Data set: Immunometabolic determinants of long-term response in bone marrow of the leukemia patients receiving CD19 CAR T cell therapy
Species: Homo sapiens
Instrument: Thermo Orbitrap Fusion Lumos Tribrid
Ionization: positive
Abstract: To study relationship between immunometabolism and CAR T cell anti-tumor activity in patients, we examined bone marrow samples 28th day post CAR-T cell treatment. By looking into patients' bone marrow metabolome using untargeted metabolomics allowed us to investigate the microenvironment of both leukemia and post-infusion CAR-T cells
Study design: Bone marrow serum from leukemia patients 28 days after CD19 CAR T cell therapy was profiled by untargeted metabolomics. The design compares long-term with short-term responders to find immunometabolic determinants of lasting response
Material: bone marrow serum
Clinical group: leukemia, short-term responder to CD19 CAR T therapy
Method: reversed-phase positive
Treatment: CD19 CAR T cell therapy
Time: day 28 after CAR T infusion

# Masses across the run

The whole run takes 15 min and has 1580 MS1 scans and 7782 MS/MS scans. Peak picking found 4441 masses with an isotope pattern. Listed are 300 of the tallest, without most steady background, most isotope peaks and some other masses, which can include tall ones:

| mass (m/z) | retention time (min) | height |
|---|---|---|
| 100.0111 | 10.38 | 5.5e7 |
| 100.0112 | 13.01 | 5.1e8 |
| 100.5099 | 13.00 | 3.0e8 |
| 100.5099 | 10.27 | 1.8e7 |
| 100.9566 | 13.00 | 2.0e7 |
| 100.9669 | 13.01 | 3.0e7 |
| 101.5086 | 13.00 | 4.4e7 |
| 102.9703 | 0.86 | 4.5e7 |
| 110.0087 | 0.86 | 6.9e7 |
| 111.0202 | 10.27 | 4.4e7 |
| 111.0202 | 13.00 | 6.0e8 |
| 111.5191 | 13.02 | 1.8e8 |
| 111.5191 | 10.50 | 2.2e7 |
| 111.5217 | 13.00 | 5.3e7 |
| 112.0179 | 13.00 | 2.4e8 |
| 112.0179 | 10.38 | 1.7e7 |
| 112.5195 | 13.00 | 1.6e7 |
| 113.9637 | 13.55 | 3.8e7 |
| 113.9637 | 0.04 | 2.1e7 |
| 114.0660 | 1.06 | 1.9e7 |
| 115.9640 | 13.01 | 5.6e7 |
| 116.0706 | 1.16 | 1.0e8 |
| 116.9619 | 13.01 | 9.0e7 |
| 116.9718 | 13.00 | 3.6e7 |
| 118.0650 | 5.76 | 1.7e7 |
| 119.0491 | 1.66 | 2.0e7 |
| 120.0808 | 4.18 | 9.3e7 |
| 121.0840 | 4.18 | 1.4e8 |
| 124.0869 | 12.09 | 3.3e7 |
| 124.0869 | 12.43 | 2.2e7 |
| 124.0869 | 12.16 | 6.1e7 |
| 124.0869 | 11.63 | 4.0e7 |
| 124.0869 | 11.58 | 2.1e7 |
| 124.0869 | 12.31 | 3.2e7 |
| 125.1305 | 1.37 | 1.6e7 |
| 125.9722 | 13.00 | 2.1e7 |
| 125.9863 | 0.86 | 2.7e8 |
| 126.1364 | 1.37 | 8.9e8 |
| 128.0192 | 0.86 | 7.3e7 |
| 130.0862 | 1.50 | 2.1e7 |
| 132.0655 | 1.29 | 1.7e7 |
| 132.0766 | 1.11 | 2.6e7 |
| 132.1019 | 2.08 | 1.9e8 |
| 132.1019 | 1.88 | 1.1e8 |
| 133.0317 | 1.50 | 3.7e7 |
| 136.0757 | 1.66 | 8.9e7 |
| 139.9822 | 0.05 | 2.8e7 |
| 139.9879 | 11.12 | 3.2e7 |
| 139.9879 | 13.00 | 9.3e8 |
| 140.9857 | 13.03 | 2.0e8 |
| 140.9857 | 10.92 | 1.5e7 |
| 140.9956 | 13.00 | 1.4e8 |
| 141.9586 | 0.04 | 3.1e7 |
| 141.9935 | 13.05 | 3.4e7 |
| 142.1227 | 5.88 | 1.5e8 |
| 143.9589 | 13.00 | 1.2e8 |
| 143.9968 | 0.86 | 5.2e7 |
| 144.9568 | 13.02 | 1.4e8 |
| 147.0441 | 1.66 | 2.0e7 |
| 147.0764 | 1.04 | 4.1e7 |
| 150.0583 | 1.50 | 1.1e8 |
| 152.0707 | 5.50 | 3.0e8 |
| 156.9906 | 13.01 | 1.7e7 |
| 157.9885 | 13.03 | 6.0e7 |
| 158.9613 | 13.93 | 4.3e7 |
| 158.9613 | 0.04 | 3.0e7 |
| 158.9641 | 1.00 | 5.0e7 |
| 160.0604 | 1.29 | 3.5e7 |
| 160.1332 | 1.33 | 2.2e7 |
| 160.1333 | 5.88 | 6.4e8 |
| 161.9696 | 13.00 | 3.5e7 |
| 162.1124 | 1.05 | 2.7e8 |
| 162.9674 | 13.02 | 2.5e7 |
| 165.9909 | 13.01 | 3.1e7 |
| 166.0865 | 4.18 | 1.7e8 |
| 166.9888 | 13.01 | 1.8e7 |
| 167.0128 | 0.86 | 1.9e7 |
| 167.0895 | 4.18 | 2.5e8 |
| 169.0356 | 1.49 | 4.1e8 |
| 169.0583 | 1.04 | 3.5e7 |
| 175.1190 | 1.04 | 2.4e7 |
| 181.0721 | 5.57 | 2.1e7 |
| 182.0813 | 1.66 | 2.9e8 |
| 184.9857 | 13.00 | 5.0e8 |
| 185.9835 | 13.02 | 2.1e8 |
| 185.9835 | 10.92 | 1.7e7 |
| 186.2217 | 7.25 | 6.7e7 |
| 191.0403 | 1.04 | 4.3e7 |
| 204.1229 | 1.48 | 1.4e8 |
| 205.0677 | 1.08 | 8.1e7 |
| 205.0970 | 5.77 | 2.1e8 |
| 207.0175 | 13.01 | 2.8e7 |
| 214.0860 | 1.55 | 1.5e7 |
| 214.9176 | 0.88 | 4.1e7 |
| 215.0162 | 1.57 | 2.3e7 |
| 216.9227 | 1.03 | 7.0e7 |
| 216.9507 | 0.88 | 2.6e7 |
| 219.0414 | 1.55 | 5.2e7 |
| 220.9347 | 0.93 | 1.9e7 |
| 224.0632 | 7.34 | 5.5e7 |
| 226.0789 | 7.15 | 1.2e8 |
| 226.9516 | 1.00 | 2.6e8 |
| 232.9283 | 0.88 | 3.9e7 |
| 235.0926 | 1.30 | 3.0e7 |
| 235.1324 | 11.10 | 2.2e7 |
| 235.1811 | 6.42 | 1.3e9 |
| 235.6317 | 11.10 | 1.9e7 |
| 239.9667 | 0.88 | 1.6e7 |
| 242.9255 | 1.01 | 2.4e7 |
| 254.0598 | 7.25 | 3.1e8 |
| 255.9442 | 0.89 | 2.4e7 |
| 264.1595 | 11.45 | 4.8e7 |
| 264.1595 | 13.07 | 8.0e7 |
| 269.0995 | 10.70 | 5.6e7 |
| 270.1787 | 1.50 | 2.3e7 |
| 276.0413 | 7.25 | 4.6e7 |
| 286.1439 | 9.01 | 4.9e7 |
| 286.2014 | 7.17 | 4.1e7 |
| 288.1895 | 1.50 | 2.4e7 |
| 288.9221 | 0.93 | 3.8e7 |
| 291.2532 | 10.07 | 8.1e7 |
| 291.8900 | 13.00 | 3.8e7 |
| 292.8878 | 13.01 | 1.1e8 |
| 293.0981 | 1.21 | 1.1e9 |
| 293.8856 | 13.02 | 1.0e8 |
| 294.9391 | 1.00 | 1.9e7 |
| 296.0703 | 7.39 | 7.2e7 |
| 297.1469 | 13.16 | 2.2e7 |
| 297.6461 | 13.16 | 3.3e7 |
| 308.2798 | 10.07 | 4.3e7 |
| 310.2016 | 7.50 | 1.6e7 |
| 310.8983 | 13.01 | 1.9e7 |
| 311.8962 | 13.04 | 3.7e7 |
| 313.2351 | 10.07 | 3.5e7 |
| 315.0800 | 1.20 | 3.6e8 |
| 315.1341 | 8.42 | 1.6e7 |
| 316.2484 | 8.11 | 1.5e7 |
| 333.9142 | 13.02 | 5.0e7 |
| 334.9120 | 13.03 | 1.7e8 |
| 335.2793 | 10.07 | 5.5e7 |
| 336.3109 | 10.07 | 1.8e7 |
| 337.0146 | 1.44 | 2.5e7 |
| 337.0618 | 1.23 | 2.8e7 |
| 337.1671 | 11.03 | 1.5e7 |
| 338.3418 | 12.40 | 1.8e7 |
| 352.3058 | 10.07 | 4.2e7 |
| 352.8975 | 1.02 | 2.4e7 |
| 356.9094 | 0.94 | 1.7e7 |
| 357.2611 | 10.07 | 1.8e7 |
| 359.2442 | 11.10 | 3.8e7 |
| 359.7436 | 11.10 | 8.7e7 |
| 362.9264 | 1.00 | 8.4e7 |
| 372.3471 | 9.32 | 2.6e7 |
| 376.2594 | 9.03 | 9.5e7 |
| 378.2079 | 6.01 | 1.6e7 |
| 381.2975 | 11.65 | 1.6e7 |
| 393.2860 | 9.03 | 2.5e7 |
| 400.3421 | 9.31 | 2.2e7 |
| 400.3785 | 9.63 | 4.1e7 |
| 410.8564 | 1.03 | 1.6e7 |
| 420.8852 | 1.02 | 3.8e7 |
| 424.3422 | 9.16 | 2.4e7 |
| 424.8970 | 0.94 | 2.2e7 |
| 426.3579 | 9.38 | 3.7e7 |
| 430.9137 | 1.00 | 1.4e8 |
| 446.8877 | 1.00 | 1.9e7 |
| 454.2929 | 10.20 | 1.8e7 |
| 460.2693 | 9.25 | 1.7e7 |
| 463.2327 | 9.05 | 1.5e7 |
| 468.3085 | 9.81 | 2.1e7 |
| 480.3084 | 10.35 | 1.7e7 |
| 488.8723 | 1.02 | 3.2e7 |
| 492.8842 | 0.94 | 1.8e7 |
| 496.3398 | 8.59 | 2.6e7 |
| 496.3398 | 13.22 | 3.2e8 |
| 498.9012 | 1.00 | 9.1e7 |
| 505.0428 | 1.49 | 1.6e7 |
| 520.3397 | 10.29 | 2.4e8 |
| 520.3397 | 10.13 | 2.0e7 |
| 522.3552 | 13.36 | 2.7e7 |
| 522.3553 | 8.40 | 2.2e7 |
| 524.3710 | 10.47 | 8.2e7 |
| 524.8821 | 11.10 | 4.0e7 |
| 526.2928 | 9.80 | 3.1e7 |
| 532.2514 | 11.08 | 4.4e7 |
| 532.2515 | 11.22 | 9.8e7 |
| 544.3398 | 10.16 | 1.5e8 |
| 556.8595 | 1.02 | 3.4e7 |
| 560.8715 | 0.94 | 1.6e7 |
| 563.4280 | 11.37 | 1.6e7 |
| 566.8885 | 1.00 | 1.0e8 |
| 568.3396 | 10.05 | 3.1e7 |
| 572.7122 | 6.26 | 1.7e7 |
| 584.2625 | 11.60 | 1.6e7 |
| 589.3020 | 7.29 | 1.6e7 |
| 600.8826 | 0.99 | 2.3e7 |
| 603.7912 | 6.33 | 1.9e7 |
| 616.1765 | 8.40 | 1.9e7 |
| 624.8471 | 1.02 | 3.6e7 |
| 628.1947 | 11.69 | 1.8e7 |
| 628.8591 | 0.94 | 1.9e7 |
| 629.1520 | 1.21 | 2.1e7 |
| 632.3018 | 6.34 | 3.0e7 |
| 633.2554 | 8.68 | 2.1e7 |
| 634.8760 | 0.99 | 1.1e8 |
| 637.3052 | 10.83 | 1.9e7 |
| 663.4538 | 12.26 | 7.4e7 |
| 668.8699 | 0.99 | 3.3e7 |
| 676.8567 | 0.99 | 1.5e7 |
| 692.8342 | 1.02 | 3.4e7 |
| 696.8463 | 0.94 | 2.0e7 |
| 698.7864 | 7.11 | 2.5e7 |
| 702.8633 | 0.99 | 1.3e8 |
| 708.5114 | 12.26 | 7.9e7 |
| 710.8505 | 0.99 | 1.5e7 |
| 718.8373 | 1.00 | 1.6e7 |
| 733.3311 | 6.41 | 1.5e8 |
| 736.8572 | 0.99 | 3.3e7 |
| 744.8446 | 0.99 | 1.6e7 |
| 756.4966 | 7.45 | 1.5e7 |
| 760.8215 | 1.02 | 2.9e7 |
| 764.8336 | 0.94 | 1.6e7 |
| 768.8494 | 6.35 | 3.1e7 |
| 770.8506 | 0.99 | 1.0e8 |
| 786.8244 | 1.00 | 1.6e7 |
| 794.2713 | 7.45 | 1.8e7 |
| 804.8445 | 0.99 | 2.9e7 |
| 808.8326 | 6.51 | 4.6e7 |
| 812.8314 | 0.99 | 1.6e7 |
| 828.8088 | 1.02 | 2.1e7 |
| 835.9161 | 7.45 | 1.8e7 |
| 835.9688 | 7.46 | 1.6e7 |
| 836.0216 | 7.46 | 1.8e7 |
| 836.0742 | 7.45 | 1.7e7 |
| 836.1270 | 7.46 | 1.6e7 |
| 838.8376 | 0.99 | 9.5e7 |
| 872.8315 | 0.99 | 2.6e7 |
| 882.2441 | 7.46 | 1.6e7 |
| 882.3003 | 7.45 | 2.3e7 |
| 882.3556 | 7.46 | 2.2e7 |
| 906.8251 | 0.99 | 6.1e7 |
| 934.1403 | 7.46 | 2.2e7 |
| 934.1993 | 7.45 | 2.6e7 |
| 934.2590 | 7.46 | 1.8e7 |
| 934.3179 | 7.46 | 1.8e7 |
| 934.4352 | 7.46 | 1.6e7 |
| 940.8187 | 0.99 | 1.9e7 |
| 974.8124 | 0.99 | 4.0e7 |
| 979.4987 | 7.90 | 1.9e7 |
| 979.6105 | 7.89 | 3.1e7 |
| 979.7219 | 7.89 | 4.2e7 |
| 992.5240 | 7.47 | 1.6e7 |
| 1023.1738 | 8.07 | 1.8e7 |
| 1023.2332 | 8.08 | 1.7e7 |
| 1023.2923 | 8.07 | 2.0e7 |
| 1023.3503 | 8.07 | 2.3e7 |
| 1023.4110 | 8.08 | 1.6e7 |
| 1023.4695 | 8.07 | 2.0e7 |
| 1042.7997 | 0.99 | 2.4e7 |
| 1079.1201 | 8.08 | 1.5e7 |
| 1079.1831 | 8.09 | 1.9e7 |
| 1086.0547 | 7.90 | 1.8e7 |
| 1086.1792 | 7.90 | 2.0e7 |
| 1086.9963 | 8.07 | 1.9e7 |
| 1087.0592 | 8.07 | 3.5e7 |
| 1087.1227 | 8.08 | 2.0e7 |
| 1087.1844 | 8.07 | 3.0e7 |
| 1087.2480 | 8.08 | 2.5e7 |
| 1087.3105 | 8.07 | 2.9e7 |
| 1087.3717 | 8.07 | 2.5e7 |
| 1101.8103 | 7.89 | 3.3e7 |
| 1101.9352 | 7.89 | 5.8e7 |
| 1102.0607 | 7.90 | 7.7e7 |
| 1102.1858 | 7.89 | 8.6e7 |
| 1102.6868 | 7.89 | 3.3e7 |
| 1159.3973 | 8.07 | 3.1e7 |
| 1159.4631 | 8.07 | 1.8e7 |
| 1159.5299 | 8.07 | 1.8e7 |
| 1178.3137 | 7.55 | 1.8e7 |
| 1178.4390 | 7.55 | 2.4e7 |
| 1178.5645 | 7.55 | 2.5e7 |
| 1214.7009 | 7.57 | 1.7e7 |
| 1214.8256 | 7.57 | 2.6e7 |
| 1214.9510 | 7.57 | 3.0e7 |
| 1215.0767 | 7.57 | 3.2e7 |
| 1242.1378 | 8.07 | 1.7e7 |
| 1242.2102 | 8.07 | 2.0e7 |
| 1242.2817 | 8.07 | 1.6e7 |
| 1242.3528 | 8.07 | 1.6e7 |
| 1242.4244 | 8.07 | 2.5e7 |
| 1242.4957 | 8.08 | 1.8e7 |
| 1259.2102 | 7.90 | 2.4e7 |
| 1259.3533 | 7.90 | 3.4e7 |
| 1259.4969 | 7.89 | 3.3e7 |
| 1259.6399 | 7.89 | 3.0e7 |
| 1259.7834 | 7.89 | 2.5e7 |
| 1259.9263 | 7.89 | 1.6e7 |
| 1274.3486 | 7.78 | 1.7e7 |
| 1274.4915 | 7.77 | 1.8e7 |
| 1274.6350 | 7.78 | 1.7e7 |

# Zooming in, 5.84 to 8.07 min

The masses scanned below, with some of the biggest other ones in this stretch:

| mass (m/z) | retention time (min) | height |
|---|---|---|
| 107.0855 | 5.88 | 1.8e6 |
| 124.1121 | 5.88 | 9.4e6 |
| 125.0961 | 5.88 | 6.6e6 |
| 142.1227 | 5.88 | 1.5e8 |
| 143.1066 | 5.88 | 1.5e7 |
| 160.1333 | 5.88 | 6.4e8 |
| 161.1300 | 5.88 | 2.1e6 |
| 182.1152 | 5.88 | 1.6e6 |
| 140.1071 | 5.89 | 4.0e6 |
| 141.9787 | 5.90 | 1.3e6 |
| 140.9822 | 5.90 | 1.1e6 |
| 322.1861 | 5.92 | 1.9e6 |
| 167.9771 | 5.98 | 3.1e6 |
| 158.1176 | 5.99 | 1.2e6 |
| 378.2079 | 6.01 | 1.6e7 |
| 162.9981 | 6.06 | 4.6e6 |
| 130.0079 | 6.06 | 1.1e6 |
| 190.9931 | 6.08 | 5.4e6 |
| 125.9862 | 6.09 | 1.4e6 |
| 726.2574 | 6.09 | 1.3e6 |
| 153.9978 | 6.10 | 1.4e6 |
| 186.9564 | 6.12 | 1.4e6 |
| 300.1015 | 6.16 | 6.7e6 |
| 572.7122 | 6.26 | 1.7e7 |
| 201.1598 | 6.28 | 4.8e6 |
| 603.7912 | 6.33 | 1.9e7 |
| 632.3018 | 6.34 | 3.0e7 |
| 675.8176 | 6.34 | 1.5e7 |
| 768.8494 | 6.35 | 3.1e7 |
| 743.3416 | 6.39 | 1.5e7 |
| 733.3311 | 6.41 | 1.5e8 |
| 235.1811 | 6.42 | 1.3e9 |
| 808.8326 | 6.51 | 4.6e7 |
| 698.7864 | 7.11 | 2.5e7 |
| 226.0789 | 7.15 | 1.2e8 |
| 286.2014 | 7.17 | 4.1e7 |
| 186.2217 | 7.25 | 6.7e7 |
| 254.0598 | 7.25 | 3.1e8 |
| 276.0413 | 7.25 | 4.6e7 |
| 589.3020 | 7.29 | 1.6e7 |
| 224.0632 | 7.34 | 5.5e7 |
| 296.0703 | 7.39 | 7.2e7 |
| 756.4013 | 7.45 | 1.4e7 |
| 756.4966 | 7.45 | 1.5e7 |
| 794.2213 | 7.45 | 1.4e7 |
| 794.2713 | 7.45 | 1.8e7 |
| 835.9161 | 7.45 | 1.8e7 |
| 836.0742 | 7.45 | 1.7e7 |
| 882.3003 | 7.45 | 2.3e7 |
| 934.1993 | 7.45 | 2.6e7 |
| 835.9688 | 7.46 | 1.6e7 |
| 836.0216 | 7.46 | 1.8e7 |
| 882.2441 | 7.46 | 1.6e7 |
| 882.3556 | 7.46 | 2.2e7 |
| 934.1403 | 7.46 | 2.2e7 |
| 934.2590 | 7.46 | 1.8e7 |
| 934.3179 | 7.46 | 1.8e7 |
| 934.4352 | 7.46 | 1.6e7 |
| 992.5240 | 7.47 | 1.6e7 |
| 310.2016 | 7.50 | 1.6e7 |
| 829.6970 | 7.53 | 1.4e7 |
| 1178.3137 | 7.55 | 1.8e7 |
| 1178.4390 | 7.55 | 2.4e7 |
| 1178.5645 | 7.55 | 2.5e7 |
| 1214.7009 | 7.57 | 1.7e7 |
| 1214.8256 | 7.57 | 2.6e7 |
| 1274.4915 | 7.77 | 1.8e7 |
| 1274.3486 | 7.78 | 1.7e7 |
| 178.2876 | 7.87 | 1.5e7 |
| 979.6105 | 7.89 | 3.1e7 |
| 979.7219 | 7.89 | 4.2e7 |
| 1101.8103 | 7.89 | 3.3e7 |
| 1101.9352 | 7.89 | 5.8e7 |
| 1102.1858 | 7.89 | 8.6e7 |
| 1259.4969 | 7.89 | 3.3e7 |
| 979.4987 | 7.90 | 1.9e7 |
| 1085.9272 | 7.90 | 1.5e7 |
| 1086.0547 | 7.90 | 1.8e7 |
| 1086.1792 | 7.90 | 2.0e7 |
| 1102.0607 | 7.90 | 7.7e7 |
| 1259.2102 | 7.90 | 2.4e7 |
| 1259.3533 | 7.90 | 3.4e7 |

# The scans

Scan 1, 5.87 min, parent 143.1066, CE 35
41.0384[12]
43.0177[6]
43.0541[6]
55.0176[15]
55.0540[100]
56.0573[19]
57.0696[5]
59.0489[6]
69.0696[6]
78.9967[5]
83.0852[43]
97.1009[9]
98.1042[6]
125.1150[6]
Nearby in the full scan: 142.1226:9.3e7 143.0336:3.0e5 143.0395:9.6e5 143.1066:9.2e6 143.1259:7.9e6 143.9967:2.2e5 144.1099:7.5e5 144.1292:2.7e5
Composition C8H15O2+; not identified further. (p = 0.99).
Annotated peaks:
  41.0384 = C3H5+ (C5H10O2 lost)
  43.0177 = C2H3O+ (C6H12O lost)
  43.0541 = C3H7+ (C5H8O2 lost)
  55.0176 = C3H3O+ (C5H12O lost)
  55.0540 = C4H7+ (C4H8O2 lost)
  57.0696 = C4H9+ (C4H6O2 lost)
  59.0489 = C3H7O+ (C5H8O lost)
  69.0696 = C5H9+ (C3H6O2 lost)
  83.0852 = C6H11+ (C2H4O2 lost)
  97.1009 = C7H13+ (CH2O2 lost)
Candidates for C8H14O2 [M+H]+, with the chance of each:
  CCCC1CCCC(=O)O1 0.25
  Cyclohexylacetic acid, O=C(O)CC1CCCCC1 0.11
  gamma-Octanolactone, CCCCC1CCC(=O)O1 0.06
  something else 0.58

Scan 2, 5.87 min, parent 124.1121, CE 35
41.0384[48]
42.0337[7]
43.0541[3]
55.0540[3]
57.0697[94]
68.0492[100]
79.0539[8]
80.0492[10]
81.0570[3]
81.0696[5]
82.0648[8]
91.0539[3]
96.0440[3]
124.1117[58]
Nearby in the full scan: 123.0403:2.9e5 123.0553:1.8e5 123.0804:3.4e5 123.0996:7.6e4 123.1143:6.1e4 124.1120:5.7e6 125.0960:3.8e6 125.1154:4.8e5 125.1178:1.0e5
Composition C8H14N+; not identified further. May be an in-source fragment. (p = 0.99).
Annotated peaks:
  41.0384 = C3H5+ (C5H9N lost)
  42.0337 = C2H4N+ (C6H10 lost)
  57.0697 = C4H9+ (C4H5N lost)
  68.0492 = C4H6N+ (C4H8 lost)
  79.0539 = C6H7+ (C2H7N lost)
  80.0492 = C5H6N+ (C3H8 lost)
  81.0696 = C6H9+ (C2H5N lost)
  82.0648 = C5H8N+ (C3H6 lost)
  124.1117 = precursor

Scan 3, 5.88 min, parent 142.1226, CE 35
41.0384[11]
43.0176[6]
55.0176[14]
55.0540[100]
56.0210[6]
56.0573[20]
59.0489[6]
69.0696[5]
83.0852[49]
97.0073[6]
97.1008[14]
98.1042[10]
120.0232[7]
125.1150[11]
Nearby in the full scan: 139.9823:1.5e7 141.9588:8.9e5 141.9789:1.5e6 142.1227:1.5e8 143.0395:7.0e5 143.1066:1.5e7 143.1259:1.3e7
Composition C8H16NO+; not identified further. (p = 1.00).
Annotated peaks:
  41.0384 = C3H5+ (C5H11NO lost)
  43.0176 = C2H3O+ (C6H13N lost)
  55.0176 = C3H3O+ (C5H13N lost)
  55.0540 = C4H7+ (C4H9NO lost)
  59.0489 = C3H7O+ (C5H9N lost)
  69.0696 = C5H9+ (C3H7NO lost)
  83.0852 = C6H11+ (C2H5NO lost)
  97.1008 = C7H13+ (CH3NO lost)

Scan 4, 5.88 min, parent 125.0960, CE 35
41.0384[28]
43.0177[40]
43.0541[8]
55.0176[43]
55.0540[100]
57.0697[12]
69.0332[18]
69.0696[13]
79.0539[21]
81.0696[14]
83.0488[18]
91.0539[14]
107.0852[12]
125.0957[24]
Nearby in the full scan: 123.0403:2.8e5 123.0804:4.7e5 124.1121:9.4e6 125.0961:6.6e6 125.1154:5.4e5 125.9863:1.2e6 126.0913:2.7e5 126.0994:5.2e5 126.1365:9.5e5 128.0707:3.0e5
Elutes with scan 3, and together they fit one molecule, C8H12O, as [M+NH4]+ there and [M+H]+ here. So this ion is probably C8H13O+.
Annotated peaks:
  41.0384 = C3H5+ (C5H8O lost)
  43.0177 = C2H3O+ (C6H10 lost)
  43.0541 = C3H7+ (C5H6O lost)
  55.0176 = C3H3O+ (C5H10 lost)
  55.0540 = C4H7+ (C4H6O lost)
  57.0697 = C4H9+ (C4H4O lost)
  69.0332 = C4H5O+ (C4H8 lost)
  69.0696 = C5H9+ (C3H4O lost)
  79.0539 = C6H7+ (C2H6O lost)
  81.0696 = C6H9+ (C2H4O lost)
  83.0488 = C5H7O+ (C3H6 lost)
  91.0539 = C7H7+
  107.0852 = C8H11+ (H2O lost)
  125.0957 = precursor

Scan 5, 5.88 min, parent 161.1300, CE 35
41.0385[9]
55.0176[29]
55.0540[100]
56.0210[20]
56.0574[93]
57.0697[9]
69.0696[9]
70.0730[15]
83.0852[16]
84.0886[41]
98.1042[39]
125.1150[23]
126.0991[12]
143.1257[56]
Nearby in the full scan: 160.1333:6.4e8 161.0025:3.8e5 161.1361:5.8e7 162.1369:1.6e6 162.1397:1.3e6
Small ions: 83.0852 C6H11+, 69.0696 C5H9+, 57.0697 C4H9+, 55.0540 C4H7+, 41.0385 C3H5+. The spectrum may be mixed.

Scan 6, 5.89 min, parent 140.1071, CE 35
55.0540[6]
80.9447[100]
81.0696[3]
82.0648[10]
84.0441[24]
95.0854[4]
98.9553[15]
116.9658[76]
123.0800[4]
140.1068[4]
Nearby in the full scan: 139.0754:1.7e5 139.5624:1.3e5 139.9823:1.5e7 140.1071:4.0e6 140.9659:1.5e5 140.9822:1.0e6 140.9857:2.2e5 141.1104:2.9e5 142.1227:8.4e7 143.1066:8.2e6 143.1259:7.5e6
Ion formula probably C8H14NO+. Another ion of the same compound would help confirm this. Some main peaks are unassigned, so the spectrum may be mixed. The spectrum may be mixed.

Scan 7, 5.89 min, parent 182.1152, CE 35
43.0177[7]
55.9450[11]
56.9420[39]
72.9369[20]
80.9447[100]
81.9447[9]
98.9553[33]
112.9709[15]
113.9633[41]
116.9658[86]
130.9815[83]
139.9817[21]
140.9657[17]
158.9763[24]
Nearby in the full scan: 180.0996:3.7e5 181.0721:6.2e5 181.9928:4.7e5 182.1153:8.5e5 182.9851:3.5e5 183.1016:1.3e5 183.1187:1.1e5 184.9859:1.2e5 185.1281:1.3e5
Composition C8H17NNaO2+; not identified further. Another ion of the same compound would help confirm this. Some main peaks are unassigned, so the spectrum may be mixed.

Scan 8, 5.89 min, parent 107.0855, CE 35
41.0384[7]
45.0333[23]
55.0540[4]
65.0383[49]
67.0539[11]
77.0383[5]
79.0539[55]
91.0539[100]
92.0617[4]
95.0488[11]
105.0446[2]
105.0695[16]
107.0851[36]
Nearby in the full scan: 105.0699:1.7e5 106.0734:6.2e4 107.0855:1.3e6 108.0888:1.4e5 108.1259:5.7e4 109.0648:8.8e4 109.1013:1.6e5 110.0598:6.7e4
Appears at about the same time as scan 3, and together they fit one molecule, C8H12O, as [M+NH4]+ there and [M+H-H2O]+ here. That would make the ion C8H11+.
Annotated peaks:
  41.0384 = C3H5+ (C5H6 lost)
  55.0540 = C4H7+ (C4H4 lost)
  65.0383 = C5H5+ (C3H6 lost)
  67.0539 = C5H7+ (C3H4 lost)
  77.0383 = C6H5+ (C2H6 lost)
  79.0539 = C6H7+ (C2H4 lost)
  91.0539 = C7H7+ (CH4 lost)
  107.0851 = precursor

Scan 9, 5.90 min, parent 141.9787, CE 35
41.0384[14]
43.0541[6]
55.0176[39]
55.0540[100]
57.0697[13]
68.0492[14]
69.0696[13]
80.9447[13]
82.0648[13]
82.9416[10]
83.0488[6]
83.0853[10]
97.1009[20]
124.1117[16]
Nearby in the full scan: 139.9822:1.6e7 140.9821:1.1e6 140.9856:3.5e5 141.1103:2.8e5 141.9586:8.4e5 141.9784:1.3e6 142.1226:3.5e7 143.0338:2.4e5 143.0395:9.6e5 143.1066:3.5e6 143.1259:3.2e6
No annotation. The spectrum may be mixed.

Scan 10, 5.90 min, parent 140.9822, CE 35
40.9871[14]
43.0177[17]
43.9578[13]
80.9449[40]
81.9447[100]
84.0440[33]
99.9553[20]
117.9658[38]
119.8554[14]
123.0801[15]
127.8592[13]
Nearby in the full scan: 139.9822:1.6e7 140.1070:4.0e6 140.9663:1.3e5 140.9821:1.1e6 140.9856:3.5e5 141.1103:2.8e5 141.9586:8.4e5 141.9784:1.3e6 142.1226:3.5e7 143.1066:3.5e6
Likely inorganic or metal-containing ion. (p = 0.65) The spectrum may be mixed.

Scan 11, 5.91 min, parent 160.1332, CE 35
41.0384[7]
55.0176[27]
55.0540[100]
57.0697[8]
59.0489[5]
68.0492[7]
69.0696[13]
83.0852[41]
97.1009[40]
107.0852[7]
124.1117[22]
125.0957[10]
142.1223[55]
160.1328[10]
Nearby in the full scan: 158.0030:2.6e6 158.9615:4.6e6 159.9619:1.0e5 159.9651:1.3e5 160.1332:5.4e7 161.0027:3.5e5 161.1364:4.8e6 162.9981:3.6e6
[M+H]+ of Pregabalin (C8H17NO2); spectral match. CC(C)CC(CN)CC(=O)O. (Organic acids and derivatives / Carboxylic acids and derivatives).
Annotated peaks:
  55.0176 = C3H3O+
  55.0540 = C4H7+ (C4H11NO2 lost)
  57.0697 = C4H9+ (C4H9NO2 lost)
  59.0489 = C3H7O+ (C5H11NO lost)
  68.0492 = C4H6N+
  69.0696 = C5H9+ (C3H9NO2 lost)
  83.0852 = C6H11+ (C2H7NO2 lost)
  97.1009 = C7H13+ (CH5NO2 lost)
  107.0852 = C8H11+ (2 H2O + NH3 lost)
  124.1117 = C8H14N+ (2 H2O lost)
  125.0957 = C8H13O+ (H2O + NH3 lost)
  142.1223 = C8H16NO+ (H2O lost)
  160.1328 = precursor

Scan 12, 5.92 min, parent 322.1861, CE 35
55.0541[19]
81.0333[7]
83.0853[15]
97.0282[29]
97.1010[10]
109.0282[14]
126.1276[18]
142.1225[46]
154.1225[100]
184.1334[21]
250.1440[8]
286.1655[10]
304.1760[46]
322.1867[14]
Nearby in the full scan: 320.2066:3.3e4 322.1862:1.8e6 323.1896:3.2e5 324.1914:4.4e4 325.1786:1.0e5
Likely formula C14H27NO7 ([M+H]+, ion C14H28NO7+). (p = 0.95).
Annotated peaks:
  55.0541 = C4H7+
  81.0333 = C5H5O+
  83.0853 = C6H11+
  97.0282 = C5H5O2+
  97.1010 = C7H13+
  109.0282 = C6H5O2+
  126.1276 = C8H16N+ (C6H12O7 lost)
  142.1225 = C8H16NO+ (C6H12O6 lost)
  154.1225 = C9H16NO+ (C5H12O6 lost)
  184.1334 = C10H18NO2+ (C4H10O5 lost)
  250.1440 = C14H20NO3+
  322.1867 = precursor

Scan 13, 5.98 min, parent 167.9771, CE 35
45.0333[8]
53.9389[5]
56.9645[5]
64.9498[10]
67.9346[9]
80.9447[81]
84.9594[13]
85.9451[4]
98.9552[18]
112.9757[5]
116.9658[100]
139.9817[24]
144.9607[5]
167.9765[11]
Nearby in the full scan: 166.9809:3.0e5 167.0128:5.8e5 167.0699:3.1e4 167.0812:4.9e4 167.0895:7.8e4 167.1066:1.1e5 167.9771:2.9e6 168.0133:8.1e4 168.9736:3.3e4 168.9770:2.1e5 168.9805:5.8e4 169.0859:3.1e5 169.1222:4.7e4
Likely inorganic or metal-containing ion. (p = 0.80)

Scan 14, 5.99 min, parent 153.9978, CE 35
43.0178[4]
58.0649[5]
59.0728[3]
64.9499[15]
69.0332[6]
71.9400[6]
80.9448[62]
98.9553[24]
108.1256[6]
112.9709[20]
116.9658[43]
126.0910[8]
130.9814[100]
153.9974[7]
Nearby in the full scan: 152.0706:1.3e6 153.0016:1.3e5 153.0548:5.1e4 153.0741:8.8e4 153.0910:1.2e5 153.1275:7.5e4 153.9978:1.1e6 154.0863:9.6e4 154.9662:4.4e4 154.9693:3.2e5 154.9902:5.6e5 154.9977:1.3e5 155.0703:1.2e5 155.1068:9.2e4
Likely inorganic or metal-containing ion. (p = 0.80)

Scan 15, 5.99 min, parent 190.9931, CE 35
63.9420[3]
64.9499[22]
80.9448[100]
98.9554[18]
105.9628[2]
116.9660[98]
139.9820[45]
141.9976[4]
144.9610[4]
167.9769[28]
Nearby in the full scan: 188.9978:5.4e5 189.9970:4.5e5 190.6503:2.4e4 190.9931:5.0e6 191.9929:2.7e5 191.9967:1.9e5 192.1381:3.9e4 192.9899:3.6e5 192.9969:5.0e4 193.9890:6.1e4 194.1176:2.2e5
Likely inorganic or metal-containing ion. (p = 0.80)

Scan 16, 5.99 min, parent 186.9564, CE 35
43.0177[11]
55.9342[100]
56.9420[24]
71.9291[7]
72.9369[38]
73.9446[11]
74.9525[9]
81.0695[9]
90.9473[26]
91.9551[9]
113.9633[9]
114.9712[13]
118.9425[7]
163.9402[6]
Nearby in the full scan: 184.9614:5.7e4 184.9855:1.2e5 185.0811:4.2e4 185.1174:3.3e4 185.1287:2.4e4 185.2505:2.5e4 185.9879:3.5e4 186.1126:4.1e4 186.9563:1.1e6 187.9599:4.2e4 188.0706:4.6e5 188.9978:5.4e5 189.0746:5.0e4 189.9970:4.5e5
Likely inorganic or metal-containing ion. (p = 0.80)

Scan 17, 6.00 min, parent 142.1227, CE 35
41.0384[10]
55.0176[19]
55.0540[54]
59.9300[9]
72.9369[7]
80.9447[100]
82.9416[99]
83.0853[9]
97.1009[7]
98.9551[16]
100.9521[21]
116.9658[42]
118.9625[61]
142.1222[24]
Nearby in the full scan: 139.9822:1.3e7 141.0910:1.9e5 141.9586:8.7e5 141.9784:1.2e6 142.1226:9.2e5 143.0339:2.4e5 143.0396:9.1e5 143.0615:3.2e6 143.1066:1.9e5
Appears at about the same time as scan 11, and the two masses fit one molecule, C8H17NO2, as [M+H]+ there and [M+H-H2O]+ here. So this ion is probably C8H16NO+.

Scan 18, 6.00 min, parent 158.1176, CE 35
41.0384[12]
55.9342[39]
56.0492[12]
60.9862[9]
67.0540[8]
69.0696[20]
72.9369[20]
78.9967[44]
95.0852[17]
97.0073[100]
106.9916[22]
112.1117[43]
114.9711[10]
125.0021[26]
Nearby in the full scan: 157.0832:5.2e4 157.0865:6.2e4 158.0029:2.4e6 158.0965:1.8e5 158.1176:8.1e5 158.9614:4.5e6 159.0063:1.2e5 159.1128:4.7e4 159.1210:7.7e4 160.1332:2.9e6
Ion formula probably C8H16NO2+. Some main peaks are unassigned, so the spectrum may be mixed. The spectrum may be mixed.

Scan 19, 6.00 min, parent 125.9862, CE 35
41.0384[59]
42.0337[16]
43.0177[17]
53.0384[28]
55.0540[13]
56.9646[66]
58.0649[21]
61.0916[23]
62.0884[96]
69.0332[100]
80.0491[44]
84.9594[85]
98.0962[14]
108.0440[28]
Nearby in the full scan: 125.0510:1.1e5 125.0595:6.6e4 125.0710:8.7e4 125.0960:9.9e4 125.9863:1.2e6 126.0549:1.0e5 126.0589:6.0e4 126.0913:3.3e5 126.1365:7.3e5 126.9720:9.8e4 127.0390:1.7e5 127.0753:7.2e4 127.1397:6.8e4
No annotation. The spectrum may be mixed.

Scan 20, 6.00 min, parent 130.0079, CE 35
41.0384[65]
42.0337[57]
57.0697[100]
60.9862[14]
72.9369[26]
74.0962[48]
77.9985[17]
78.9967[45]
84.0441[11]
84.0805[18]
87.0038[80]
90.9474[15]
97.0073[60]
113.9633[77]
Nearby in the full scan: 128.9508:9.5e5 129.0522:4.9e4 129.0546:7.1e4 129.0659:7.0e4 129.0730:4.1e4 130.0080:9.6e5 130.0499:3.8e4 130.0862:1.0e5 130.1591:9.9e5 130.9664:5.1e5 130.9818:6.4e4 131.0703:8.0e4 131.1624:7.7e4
Small ions: 42.0337 C2H4N+. The spectrum may be mixed.

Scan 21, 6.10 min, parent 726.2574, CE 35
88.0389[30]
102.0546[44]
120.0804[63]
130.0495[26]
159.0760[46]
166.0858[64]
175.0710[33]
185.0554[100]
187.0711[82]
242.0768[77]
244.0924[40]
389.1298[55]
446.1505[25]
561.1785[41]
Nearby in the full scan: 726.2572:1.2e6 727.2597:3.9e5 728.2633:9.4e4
Likely formula C29H39N7O15 ([M+H]+, ion C29H40N7O15+). (p = 0.94).
Annotated peaks:
  88.0389 = C3H6NO2+
  102.0546 = C4H8NO2+
  120.0804 = C8H10N+
  130.0495 = C5H8NO3+
  159.0760 = C6H11N2O3+
  166.0858 = C9H12NO2+
  175.0710 = C6H11N2O4+
  185.0554 = C7H9N2O4+
  187.0711 = C7H11N2O4+
  242.0768 = C9H12N3O5+
  244.0924 = C9H14N3O5+
  389.1298 = C14H21N4O9+

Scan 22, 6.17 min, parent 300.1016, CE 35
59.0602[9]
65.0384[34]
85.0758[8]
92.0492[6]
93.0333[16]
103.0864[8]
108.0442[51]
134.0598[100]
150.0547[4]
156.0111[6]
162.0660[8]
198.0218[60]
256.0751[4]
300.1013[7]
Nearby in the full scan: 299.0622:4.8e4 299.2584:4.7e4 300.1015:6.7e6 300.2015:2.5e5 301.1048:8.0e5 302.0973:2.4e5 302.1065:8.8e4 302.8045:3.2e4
Likely formula C12H17N3O4S ([M+H]+, ion C12H18N3O4S+). (p = 0.91). Likely class: Benzene and substituted derivatives.
Annotated peaks:
  59.0602 = C2H7N2+
  65.0384 = C5H5+
  85.0758 = C4H9N2+
  92.0492 = C6H6N+
  93.0333 = C6H5O+
  103.0864 = C4H11N2O+ (C8H7NO3S lost)
  108.0442 = C6H6NO+ (C6H12N2O3S lost)
  134.0598 = C8H8NO+ (C4H10N2O3S lost)
  156.0111 = C6H6NO2S+ (C6H12N2O2 lost)
  162.0660 = C8H8N3O+ (C4H10O3S lost)
  198.0218 = C8H8NO3S+ (C4H10N2O lost)
  300.1013 = precursor

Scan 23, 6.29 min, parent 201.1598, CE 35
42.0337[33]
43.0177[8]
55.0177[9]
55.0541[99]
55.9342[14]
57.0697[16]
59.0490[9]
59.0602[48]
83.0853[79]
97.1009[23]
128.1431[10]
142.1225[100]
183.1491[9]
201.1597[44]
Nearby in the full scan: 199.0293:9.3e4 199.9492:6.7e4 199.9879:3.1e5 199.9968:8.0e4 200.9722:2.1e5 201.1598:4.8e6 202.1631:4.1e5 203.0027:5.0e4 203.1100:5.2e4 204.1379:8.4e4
Ion formula probably C10H21N2O2+. (p = 0.89).
Annotated peaks:
  42.0337 = C2H4N+ (C8H17NO2 lost)
  43.0177 = C2H3O+ (C8H18N2O lost)
  55.0177 = C3H3O+ (C7H18N2O lost)
  55.0541 = C4H7+ (C6H14N2O2 lost)
  57.0697 = C4H9+ (C6H12N2O2 lost)
  59.0490 = C3H7O+ (C7H14N2O lost)
  59.0602 = C2H7N2+ (C8H14O2 lost)
  83.0853 = C6H11+ (C4H10N2O2 lost)
  97.1009 = C7H13+ (C3H8N2O2 lost)
  128.1431 = C8H18N+ (C2H3NO2 lost)
  142.1225 = C8H16NO+ (C2H5NO lost)
  183.1491 = C10H19N2O+ (H2O lost)
  201.1597 = precursor

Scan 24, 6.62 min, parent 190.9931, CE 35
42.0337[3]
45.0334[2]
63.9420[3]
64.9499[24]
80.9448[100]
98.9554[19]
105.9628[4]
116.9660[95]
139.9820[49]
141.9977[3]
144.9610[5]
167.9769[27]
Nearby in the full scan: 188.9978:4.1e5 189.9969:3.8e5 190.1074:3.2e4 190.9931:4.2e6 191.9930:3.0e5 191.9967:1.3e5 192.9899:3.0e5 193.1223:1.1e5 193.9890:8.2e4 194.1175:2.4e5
Likely inorganic or metal-containing ion. (p = 0.80)

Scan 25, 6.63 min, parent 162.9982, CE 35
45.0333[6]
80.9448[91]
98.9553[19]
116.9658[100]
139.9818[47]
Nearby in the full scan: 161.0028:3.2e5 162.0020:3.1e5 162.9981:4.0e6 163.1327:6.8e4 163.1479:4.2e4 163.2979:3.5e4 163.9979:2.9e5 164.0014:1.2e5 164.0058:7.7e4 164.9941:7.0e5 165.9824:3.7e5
Likely inorganic or metal-containing ion. (p = 0.80)

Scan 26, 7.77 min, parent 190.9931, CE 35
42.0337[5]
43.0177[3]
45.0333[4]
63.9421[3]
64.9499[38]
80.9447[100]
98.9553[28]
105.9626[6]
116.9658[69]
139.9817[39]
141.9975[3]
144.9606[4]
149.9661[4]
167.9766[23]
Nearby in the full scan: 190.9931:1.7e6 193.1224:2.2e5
Likely inorganic or metal-containing ion. (p = 0.80)

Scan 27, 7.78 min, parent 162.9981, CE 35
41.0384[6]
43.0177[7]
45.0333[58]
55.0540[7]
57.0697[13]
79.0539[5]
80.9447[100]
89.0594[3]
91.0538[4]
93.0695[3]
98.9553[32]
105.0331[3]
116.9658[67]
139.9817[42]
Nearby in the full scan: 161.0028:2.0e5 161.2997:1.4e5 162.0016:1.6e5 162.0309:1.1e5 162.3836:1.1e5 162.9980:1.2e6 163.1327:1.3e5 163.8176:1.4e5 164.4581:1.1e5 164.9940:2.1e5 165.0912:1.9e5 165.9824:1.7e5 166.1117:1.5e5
Likely inorganic or metal-containing ion. (p = 0.80)

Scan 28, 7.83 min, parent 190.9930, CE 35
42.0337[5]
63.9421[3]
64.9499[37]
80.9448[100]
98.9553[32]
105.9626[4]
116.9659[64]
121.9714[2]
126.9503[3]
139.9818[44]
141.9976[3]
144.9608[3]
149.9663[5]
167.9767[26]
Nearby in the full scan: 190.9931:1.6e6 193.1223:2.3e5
Likely inorganic or metal-containing ion. (p = 0.80)

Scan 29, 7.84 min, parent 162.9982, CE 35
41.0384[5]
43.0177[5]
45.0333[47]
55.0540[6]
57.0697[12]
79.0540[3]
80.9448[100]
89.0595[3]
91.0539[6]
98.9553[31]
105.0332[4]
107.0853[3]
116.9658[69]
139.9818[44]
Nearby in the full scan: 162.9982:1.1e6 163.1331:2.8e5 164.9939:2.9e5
Likely inorganic or metal-containing ion. (p = 0.80)

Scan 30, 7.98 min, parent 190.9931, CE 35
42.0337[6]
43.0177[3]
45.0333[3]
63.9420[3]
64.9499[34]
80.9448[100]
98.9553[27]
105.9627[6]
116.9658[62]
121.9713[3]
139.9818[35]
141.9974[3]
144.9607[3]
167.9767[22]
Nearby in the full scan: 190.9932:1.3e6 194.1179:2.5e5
Likely inorganic or metal-containing ion. (p = 0.80)

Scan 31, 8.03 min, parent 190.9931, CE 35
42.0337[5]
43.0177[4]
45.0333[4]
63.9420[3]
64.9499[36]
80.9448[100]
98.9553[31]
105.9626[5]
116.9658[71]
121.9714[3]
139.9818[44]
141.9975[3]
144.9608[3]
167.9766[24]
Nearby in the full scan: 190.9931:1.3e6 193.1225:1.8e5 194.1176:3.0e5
Likely inorganic or metal-containing ion. (p = 0.80)

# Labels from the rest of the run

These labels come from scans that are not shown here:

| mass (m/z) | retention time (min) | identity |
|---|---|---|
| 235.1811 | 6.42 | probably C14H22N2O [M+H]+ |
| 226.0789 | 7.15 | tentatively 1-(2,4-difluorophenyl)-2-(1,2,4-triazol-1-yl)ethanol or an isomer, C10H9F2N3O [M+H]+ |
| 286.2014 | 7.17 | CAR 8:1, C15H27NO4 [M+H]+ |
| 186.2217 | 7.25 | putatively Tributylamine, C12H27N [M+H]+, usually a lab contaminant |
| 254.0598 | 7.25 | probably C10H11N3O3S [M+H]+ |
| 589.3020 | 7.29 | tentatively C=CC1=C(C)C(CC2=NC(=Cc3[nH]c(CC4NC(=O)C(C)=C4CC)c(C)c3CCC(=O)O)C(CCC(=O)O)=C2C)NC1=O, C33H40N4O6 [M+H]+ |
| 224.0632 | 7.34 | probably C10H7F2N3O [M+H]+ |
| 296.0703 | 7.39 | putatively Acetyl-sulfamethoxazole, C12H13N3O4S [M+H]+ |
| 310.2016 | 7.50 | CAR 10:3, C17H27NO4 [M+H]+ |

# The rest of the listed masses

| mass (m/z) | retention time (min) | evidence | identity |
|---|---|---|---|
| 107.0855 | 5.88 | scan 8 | C8H11+ |
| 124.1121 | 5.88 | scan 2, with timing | probably [M+H-2H2O]+ of the molecule that gives 160.1333 (putatively Pregabalin) |
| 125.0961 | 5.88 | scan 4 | C8H13O+ |
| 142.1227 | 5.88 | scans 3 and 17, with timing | probably [M+H-H2O]+ of the molecule that gives 160.1333 (putatively Pregabalin) |
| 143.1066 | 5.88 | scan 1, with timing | probably [M+H-NH3]+ of the molecule that gives 160.1333 (putatively Pregabalin) |
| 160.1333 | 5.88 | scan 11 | putatively Pregabalin, C8H17NO2 [M+H]+ |
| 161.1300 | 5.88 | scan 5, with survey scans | probably an isotope peak of 160.1333 |
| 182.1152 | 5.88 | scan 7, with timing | probably [M+Na]+ of the molecule that gives 160.1333 (putatively Pregabalin) |
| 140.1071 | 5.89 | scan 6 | tentatively C8H14NO+ (the spectrum may be mixed) |
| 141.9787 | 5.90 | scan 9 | unknown |
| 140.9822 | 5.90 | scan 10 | probably an inorganic or metal-containing ion |
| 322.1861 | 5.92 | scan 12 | probably C14H27NO7 [M+H]+ |
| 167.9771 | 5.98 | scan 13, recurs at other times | probably an inorganic or metal-containing ion (perhaps background, or a peak's tail) |
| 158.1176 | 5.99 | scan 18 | tentatively C8H16NO2+ (the spectrum may be mixed) |
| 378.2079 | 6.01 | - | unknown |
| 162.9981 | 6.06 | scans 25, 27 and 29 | probably an inorganic or metal-containing ion |
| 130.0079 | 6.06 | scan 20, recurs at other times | unknown (perhaps background, or a peak's tail) |
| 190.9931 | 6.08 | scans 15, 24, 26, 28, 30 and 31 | probably an inorganic or metal-containing ion |
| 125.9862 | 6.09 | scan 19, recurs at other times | unknown (perhaps background, or a peak's tail) |
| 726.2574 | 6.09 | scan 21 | probably C29H39N7O15 [M+H]+ |
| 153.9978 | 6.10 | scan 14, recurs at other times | probably an inorganic or metal-containing ion (perhaps background, or a peak's tail) |
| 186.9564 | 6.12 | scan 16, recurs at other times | probably an inorganic or metal-containing ion (perhaps background, or a peak's tail) |
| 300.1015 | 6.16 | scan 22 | probably C12H17N3O4S [M+H]+ |
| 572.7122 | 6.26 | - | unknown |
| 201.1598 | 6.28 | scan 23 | tentatively C10H21N2O2+ |
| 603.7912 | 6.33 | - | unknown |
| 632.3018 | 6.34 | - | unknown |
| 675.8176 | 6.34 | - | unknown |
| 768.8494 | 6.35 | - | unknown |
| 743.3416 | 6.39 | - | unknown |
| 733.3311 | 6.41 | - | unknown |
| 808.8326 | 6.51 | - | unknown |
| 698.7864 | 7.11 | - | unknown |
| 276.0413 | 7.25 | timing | probably [M+Na]+ of the molecule that gives 254.0598 (C10H11N3O3S) |
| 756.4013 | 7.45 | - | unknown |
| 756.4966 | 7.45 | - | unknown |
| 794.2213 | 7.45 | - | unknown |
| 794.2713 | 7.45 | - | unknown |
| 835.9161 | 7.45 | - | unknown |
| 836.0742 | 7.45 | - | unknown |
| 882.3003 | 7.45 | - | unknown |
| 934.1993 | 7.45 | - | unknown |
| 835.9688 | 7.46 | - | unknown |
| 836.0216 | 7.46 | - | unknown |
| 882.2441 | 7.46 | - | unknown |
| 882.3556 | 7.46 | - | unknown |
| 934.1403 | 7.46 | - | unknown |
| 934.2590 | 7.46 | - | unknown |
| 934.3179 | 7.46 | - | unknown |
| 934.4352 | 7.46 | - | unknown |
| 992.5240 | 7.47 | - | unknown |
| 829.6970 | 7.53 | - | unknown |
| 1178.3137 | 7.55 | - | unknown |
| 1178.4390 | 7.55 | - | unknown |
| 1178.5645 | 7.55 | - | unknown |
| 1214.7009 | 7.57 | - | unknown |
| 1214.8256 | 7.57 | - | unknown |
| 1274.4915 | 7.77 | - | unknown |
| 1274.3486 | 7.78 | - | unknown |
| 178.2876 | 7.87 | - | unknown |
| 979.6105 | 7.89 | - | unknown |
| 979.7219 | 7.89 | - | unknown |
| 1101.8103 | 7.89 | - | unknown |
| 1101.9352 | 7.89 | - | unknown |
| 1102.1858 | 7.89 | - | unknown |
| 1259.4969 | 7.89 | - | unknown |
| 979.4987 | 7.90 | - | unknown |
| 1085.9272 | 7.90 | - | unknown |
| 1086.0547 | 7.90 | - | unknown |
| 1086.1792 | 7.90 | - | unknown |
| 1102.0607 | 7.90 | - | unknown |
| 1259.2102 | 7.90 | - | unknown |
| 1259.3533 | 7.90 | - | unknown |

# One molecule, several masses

- At 5.88 min, 5 masses probably come from one molecule, putatively Pregabalin (C8H17NO2): 160.1333 [M+H]+, 182.1152 [M+Na]+, 142.1227 [M+H-H2O]+, 124.1121 [M+H-2H2O]+ and 143.1066 [M+H-NH3]+.
- At 7.25 min, 2 masses probably come from one molecule, C10H11N3O3S: 254.0598 [M+H]+ and 276.0413 [M+Na]+.